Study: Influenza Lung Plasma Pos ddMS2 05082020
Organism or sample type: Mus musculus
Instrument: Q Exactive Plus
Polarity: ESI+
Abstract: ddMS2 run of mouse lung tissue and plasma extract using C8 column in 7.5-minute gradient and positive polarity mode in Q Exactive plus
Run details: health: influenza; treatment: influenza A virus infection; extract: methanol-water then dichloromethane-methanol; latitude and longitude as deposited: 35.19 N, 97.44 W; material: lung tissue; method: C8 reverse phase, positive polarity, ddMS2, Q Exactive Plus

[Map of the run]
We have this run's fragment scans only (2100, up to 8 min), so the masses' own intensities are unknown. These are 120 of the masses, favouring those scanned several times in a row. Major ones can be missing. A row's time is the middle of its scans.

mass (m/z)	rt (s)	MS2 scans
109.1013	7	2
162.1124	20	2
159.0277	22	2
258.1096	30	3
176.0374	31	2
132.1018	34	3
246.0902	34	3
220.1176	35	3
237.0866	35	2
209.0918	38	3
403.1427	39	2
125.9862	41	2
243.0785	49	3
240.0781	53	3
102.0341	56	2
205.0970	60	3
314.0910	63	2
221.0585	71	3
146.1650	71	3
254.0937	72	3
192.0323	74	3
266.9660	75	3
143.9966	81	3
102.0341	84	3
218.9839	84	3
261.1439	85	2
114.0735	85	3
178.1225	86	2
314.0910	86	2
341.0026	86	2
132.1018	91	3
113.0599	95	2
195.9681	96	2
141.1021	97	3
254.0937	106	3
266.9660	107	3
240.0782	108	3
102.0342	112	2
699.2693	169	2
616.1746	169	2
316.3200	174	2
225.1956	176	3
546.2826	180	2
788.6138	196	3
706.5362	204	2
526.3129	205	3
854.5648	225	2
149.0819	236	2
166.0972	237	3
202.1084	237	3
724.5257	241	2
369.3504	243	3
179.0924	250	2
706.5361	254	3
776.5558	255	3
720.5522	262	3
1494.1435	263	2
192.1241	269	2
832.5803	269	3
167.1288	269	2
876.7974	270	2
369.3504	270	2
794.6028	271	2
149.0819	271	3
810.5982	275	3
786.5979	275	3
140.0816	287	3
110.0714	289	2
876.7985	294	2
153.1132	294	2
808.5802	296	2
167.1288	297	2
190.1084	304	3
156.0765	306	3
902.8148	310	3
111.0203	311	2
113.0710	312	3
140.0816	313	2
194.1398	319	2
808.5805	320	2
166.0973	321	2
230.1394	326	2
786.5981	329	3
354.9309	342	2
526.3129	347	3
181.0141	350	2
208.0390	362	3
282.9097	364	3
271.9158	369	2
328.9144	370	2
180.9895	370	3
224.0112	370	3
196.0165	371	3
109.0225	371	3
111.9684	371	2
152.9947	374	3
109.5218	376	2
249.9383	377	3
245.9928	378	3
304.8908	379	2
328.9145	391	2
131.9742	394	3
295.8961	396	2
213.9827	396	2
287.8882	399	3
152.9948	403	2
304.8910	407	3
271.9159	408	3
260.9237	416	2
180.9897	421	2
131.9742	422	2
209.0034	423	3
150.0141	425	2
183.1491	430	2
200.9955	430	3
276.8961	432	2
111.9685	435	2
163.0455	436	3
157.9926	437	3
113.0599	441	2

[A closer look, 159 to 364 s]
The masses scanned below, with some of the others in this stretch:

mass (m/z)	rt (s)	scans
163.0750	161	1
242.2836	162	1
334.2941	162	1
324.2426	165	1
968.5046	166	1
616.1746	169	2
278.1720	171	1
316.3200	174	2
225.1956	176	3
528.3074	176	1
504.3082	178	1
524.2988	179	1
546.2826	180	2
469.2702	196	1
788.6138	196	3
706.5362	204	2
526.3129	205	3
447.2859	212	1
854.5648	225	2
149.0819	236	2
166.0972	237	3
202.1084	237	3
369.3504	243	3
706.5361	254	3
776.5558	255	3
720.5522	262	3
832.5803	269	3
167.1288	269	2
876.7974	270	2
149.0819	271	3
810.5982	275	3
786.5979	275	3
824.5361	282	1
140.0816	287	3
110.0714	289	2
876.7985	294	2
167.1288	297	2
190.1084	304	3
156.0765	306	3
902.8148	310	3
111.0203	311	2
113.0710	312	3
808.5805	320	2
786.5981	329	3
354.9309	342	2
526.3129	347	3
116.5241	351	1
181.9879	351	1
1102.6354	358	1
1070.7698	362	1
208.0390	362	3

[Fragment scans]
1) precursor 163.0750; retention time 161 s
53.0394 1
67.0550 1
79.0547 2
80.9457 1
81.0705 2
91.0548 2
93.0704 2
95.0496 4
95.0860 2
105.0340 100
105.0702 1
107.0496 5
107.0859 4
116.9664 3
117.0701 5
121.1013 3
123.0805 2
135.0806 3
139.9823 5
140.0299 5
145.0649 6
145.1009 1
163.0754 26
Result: Composition C10H11O2+; not identified further.
Annotated peaks:
  163.0754: C10H11O2+ precursor
  145.0649: C10H9O+
  117.0701: C9H9+
  107.0496: C7H7O+
  105.0340: C7H5O+

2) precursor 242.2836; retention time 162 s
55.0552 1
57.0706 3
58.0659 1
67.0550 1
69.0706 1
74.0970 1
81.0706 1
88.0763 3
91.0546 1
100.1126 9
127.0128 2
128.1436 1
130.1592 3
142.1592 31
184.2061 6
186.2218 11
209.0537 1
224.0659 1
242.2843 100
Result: Level 2: Tetrabutylammonium | C16H36N | [M]+ | C(CC)C[N+](CCCC)(CCCC)CCCC.
Annotated peaks:
  242.2843: C16H36N+ precursor
  186.2218: C12H28N+
  184.2061: C12H26N+
  142.1592: C9H20N+
  130.1592: C8H20N+
  128.1436: C8H18N+
  100.1126: C6H14N+
  74.0970: C4H12N+

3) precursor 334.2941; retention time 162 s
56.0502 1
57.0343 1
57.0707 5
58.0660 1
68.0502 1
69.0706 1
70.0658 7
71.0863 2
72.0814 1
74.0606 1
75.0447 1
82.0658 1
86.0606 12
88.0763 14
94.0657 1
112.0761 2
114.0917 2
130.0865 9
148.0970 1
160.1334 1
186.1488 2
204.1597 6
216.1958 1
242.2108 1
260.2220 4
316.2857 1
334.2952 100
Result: Composition C18H40NO4+; not identified further.
Annotated peaks:
  334.2952: C18H40NO4+ precursor
  316.2857: C18H38NO3+
  260.2220: C14H30NO3+
  204.1597: C10H22NO3+
  160.1334: C8H18NO2+
  148.0970: C6H14NO3+
  130.0865: C6H12NO2+
  114.0917: C6H12NO+
  112.0761: C6H10NO+
  94.0657: C6H8N+
  88.0763: C4H10NO+
  86.0606: C4H8NO+
  82.0658: C5H8N+
  75.0447: C3H7O2+
  74.0606: C3H8NO+
  72.0814: C4H10N+
  71.0863: C5H11+
  70.0658: C4H8N+
  68.0502: C4H6N+
  58.0660: C3H8N+
  57.0707: C4H9+
  57.0343: C3H5O+
  56.0502: C3H6N+

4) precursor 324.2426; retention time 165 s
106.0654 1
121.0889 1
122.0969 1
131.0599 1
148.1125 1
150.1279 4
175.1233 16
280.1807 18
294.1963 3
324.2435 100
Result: Composition C21H30N3+; not identified further. Likely class: Benzene and substituted derivatives.
Annotated peaks:
  324.2435: C21H30N3+ precursor
  294.1963: C19H24N3+
  280.1807: C18H22N3+
  175.1233: C11H15N2+
  150.1279: C10H16N+
  148.1125: C10H14N+
  122.0969: C8H12N+

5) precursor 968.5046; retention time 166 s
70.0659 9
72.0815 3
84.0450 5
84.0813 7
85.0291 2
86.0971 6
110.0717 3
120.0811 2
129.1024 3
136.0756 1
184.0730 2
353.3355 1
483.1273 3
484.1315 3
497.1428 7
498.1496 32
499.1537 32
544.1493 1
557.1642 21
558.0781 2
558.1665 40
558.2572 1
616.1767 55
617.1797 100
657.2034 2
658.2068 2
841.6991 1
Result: Low-mass fragments fit 86.0971 C5H12N+, 84.0813 C5H10N+, 70.0659 C4H8N+.

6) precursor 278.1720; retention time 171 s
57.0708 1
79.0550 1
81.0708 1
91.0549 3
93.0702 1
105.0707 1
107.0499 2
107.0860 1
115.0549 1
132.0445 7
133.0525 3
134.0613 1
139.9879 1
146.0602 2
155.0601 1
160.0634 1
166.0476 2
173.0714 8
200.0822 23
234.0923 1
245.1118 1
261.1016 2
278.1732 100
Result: Composition C14H25NNaO3+; not identified further. Another ion of the same compound would help confirm this.
Annotated peaks:
  278.1732: C14H25NNaO3+ precursor
  166.0476: C6H9NNaO3+
  115.0549: C9H7+
  107.0499: C7H7O+
  91.0549: C7H7+
  81.0708: C6H9+
  79.0550: C6H7+

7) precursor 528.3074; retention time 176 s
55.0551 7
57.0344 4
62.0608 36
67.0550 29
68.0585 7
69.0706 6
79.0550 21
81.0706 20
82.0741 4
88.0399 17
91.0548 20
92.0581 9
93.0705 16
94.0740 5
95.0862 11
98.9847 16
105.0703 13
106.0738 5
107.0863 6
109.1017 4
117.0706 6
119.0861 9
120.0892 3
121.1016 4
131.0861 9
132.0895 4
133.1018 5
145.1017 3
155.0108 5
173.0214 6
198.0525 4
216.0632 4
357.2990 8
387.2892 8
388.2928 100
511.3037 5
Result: Composition C27H47NO7P+; not identified further. Likely class: Glycerophospholipids. A better scan would help confirm this.
Annotated peaks:
  387.2892: C25H39O3+
  173.0214: C3H10O6P+
  155.0108: C3H8O5P+
  133.1018: C10H13+
  131.0861: C10H11+
  121.1016: C9H13+
  119.0861: C9H11+
  117.0706: C9H9+
  107.0863: C8H11+
  105.0703: C8H9+
  98.9847: H4O4P+
  95.0862: C7H11+
  93.0705: C7H9+
  91.0548: C7H7+
  88.0399: C3H6NO2+
  81.0706: C6H9+
  79.0550: C6H7+
  69.0706: C5H9+
  67.0550: C5H7+
  62.0608: C2H8NO+
  57.0344: C3H5O+
  55.0551: C4H7+

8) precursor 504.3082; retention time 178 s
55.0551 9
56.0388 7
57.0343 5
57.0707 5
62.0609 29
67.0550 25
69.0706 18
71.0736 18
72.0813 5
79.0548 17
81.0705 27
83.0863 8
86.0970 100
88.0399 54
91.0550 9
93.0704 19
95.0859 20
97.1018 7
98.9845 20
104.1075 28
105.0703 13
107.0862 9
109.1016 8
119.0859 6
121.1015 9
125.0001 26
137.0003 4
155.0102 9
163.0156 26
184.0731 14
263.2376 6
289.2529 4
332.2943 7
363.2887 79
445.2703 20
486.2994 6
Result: Composition C25H47NO7P+; not identified further. Likely class: Glycerophospholipids.
Annotated peaks:
  486.2994: C25H45NO6P+
  263.2376: C18H31O+
  184.0731: C5H15NO4P+
  163.0156: C5H8O4P+
  155.0102: C3H8O5P+
  137.0003: C3H6O4P+
  125.0001: C2H6O4P+
  121.1015: C9H13+
  119.0859: C9H11+
  109.1016: C8H13+
  107.0862: C8H11+
  105.0703: C8H9+
  104.1075: C5H14NO+
  98.9845: H4O4P+
  97.1018: C7H13+
  95.0859: C7H11+
  93.0704: C7H9+
  91.0550: C7H7+
  88.0399: C3H6NO2+
  86.0970: C5H12N+
  83.0863: C6H11+
  81.0705: C6H9+
  79.0548: C6H7+
  72.0813: C4H10N+
  69.0706: C5H9+
  67.0550: C5H7+
  62.0609: C2H8NO+
  57.0707: C4H9+
  57.0343: C3H5O+
  55.0551: C4H7+

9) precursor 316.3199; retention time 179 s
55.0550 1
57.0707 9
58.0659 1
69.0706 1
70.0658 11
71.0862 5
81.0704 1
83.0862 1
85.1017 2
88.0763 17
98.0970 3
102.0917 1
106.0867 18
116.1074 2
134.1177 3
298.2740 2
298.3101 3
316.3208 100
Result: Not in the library, but it fragments like 2,2'-(Tetradecylimino)diethanol (CCCCCCCCCCCCCCN(CCO)CCO) offset by +14.0157 = +CH2. 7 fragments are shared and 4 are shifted. Ion C19H42NO2+, neutral C19H41NO2. Suggests one more CH2 (methylated form or homolog). The formula is firmer than the structure.
Annotated peaks:
  316.3208: C19H42NO2+ precursor
  116.1074: C6H14NO+
  106.0867: C4H12NO2+
  102.0917: C5H12NO+
  88.0763: C4H10NO+
  85.1017: C6H13+
  83.0862: C6H11+
  71.0862: C5H11+
  70.0658: C4H8N+
  69.0706: C5H9+
  58.0659: C3H8N+
  57.0707: C4H9+
  55.0550: C4H7+

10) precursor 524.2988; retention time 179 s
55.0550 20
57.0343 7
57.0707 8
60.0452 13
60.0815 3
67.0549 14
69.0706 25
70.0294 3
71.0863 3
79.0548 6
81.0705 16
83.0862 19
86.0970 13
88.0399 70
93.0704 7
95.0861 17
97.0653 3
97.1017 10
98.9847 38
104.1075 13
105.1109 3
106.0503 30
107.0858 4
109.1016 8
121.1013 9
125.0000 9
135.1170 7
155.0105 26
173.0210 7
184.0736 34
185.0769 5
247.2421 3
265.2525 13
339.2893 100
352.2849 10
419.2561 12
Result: [M+H]+ of LPS 18:1, C24H46NO9P.
Annotated peaks:
  419.2561: C21H40O6P+
  352.2849: C21H38NO3+
  339.2893: C21H39O3+
  265.2525: C18H33O+
  184.0736: C5H15NO4P+
  173.0210: C3H10O6P+
  155.0105: C3H8O5P+
  135.1170: C10H15+
  125.0000: C2H6O4P+
  121.1013: C9H13+
  109.1016: C8H13+
  107.0858: C8H11+
  106.0503: C3H8NO3+
  104.1075: C5H14NO+
  98.9847: H4O4P+
  97.1017: C7H13+
  95.0861: C7H11+
  93.0704: C7H9+
  88.0399: C3H6NO2+
  86.0970: C5H12N+
  83.0862: C6H11+
  81.0705: C6H9+
  79.0548: C6H7+
  69.0706: C5H9+
  67.0549: C5H7+
  60.0452: C2H6NO+
  57.0707: C4H9+
  57.0343: C3H5O+
  55.0550: C4H7+

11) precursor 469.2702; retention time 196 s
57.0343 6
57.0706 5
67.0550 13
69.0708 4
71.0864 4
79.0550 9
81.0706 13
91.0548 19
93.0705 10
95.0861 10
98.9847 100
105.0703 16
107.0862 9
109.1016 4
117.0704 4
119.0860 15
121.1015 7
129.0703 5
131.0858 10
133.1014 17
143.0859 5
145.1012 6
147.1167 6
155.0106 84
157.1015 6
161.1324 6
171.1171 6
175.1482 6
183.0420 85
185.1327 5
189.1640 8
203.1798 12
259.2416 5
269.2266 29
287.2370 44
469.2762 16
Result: Low-mass fragments fit 171.1171 C13H15+, 161.1324 C12H17+, 157.1015 C12H13+, 147.1167 C11H15+, 145.1012 C11H13+, 143.0859 C11H11+, 133.1014 C10H13+, 131.0858 C10H11+, 129.0703 C10H9+, 121.1015 C9H13+, 119.0860 C9H11+, 107.0862 C8H11+, 105.0703 C8H9+, 95.0861 C7H11+, 93.0705 C7H9+, 91.0548 C7H7+, 81.0706 C6H9+, 79.0550 C6H7+, 67.0550 C5H7+, 57.0706 C4H9+, 57.0343 C3H5O+. Often a marker: 91.0548 (benzyl or tropylium); isomers are possible. Ranked ion formulas (unconfirmed): C25H42O6P+, score 0.46.

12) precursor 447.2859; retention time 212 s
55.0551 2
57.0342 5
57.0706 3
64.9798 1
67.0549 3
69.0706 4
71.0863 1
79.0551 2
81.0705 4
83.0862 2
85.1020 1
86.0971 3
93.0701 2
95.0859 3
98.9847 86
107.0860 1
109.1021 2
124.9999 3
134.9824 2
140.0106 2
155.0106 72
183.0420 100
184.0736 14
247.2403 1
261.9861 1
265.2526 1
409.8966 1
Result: Ion formula probably C23H44O6P+. Another ion of the same compound would help confirm this.
Annotated peaks:
  183.0420: C5H12O5P+
  155.0106: C3H8O5P+
  98.9847: H4O4P+
  57.0342: C3H5O+

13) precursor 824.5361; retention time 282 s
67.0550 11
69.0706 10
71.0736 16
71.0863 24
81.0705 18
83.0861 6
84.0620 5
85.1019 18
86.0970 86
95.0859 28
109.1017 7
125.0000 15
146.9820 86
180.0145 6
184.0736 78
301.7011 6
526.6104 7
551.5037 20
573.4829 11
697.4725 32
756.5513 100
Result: Low-mass fragments fit 109.1017 C8H13+, 95.0859 C7H11+, 86.0970 C5H12N+, 85.1019 C6H13+, 83.0861 C6H11+, 81.0705 C6H9+, 71.0863 C5H11+, 69.0706 C5H9+, 67.0550 C5H7+.

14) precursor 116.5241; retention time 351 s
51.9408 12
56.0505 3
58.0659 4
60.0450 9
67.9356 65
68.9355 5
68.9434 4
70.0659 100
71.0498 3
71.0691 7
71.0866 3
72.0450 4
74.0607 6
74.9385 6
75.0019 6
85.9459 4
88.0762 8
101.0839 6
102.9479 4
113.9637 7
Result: Unknown.

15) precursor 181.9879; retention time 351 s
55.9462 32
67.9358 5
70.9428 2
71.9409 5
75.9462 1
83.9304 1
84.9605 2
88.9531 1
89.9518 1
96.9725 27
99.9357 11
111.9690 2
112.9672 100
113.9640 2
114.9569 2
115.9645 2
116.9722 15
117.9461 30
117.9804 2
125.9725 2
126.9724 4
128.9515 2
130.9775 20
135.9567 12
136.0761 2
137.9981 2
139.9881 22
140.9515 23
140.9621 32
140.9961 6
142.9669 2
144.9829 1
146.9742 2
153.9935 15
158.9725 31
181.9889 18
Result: Reads as inorganic or metal-containing ion.

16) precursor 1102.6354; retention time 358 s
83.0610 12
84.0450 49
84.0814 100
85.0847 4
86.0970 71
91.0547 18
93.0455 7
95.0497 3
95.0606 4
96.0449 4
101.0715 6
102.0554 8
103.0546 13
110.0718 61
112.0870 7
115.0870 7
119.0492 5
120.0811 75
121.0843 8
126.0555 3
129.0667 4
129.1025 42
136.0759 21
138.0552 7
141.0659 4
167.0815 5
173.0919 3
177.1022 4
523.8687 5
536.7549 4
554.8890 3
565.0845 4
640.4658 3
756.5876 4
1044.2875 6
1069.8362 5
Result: Low-mass fragments fit 120.0811 C8H10N+, 115.0870 C5H11N2O+, 112.0870 C5H10N3+, 110.0718 C5H8N3+, 103.0546 C8H7+, 102.0554 C4H8NO2+, 101.0715 C4H9N2O+, 93.0455 C5H5N2+, 91.0547 C7H7+, 86.0970 C5H12N+, 84.0814 C5H10N+, 84.0450 C4H6NO+, 83.0610 C4H7N2+. Often a marker: 120.0811 (phenylalanine immonium), 110.0718 (histidine immonium), 91.0547 (benzyl or tropylium); isomers are possible.

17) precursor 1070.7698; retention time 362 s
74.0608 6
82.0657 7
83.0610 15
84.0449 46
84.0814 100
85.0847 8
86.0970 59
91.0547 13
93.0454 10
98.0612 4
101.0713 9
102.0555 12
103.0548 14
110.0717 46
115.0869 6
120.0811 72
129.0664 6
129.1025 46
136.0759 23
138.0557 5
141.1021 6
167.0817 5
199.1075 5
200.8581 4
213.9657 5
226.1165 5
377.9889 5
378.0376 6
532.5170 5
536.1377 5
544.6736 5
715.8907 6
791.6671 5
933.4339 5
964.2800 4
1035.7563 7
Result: Low-mass fragments fit 138.0557 C7H8NO2+, 129.0664 C5H9N2O2+, 120.0811 C8H10N+, 115.0869 C5H11N2O+, 110.0717 C5H8N3+, 103.0548 C8H7+, 102.0555 C4H8NO2+, 101.0713 C4H9N2O+, 93.0454 C5H5N2+, 91.0547 C7H7+, 86.0970 C5H12N+, 84.0814 C5H10N+, 84.0449 C4H6NO+, 83.0610 C4H7N2+, 82.0657 C5H8N+, 74.0608 C3H8NO+. Often a marker: 120.0811 (phenylalanine immonium), 110.0717 (histidine immonium), 86.0970 (leucine or isoleucine immonium); isomers are possible.

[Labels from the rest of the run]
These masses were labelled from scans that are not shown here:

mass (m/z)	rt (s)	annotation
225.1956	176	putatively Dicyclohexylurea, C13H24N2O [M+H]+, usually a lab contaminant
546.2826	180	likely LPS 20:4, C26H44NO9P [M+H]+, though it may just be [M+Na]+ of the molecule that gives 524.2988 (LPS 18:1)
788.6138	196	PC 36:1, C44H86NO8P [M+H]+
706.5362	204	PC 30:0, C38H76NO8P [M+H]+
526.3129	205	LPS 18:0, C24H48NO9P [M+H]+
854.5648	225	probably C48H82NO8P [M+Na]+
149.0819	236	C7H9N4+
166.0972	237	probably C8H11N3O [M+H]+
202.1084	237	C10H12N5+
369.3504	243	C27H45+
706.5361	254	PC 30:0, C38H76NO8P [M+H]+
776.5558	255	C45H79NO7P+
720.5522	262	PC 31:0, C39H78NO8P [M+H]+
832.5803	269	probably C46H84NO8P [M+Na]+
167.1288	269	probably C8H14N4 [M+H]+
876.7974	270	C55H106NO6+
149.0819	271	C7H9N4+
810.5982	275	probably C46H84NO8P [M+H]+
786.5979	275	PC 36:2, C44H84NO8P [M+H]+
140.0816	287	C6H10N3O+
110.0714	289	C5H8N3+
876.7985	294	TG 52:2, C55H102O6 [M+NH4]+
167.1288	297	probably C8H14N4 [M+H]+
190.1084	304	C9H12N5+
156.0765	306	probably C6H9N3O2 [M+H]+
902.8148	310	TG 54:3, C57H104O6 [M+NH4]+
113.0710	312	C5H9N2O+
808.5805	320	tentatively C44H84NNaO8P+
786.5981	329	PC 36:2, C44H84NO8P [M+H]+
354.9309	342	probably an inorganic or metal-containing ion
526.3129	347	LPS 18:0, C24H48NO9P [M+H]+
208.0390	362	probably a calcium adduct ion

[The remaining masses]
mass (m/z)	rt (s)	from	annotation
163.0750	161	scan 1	C10H11O2+
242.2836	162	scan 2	putatively Tetrabutylammonium, C16H36N [M]+, usually a lab contaminant
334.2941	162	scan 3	C18H40NO4+
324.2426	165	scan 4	C21H30N3+
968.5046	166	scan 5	no label
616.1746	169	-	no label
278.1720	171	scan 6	probably C14H25NNaO3+
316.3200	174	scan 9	C19H42NO2+
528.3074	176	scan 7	probably C27H47NO7P+
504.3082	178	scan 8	C25H47NO7P+
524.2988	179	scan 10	LPS 18:1, C24H46NO9P [M+H]+
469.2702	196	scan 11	no label
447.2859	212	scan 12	tentatively C23H44O6P+
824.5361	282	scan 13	no label
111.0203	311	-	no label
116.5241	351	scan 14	no label
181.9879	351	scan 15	probably an inorganic or metal-containing ion
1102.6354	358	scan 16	no label
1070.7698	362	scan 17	no label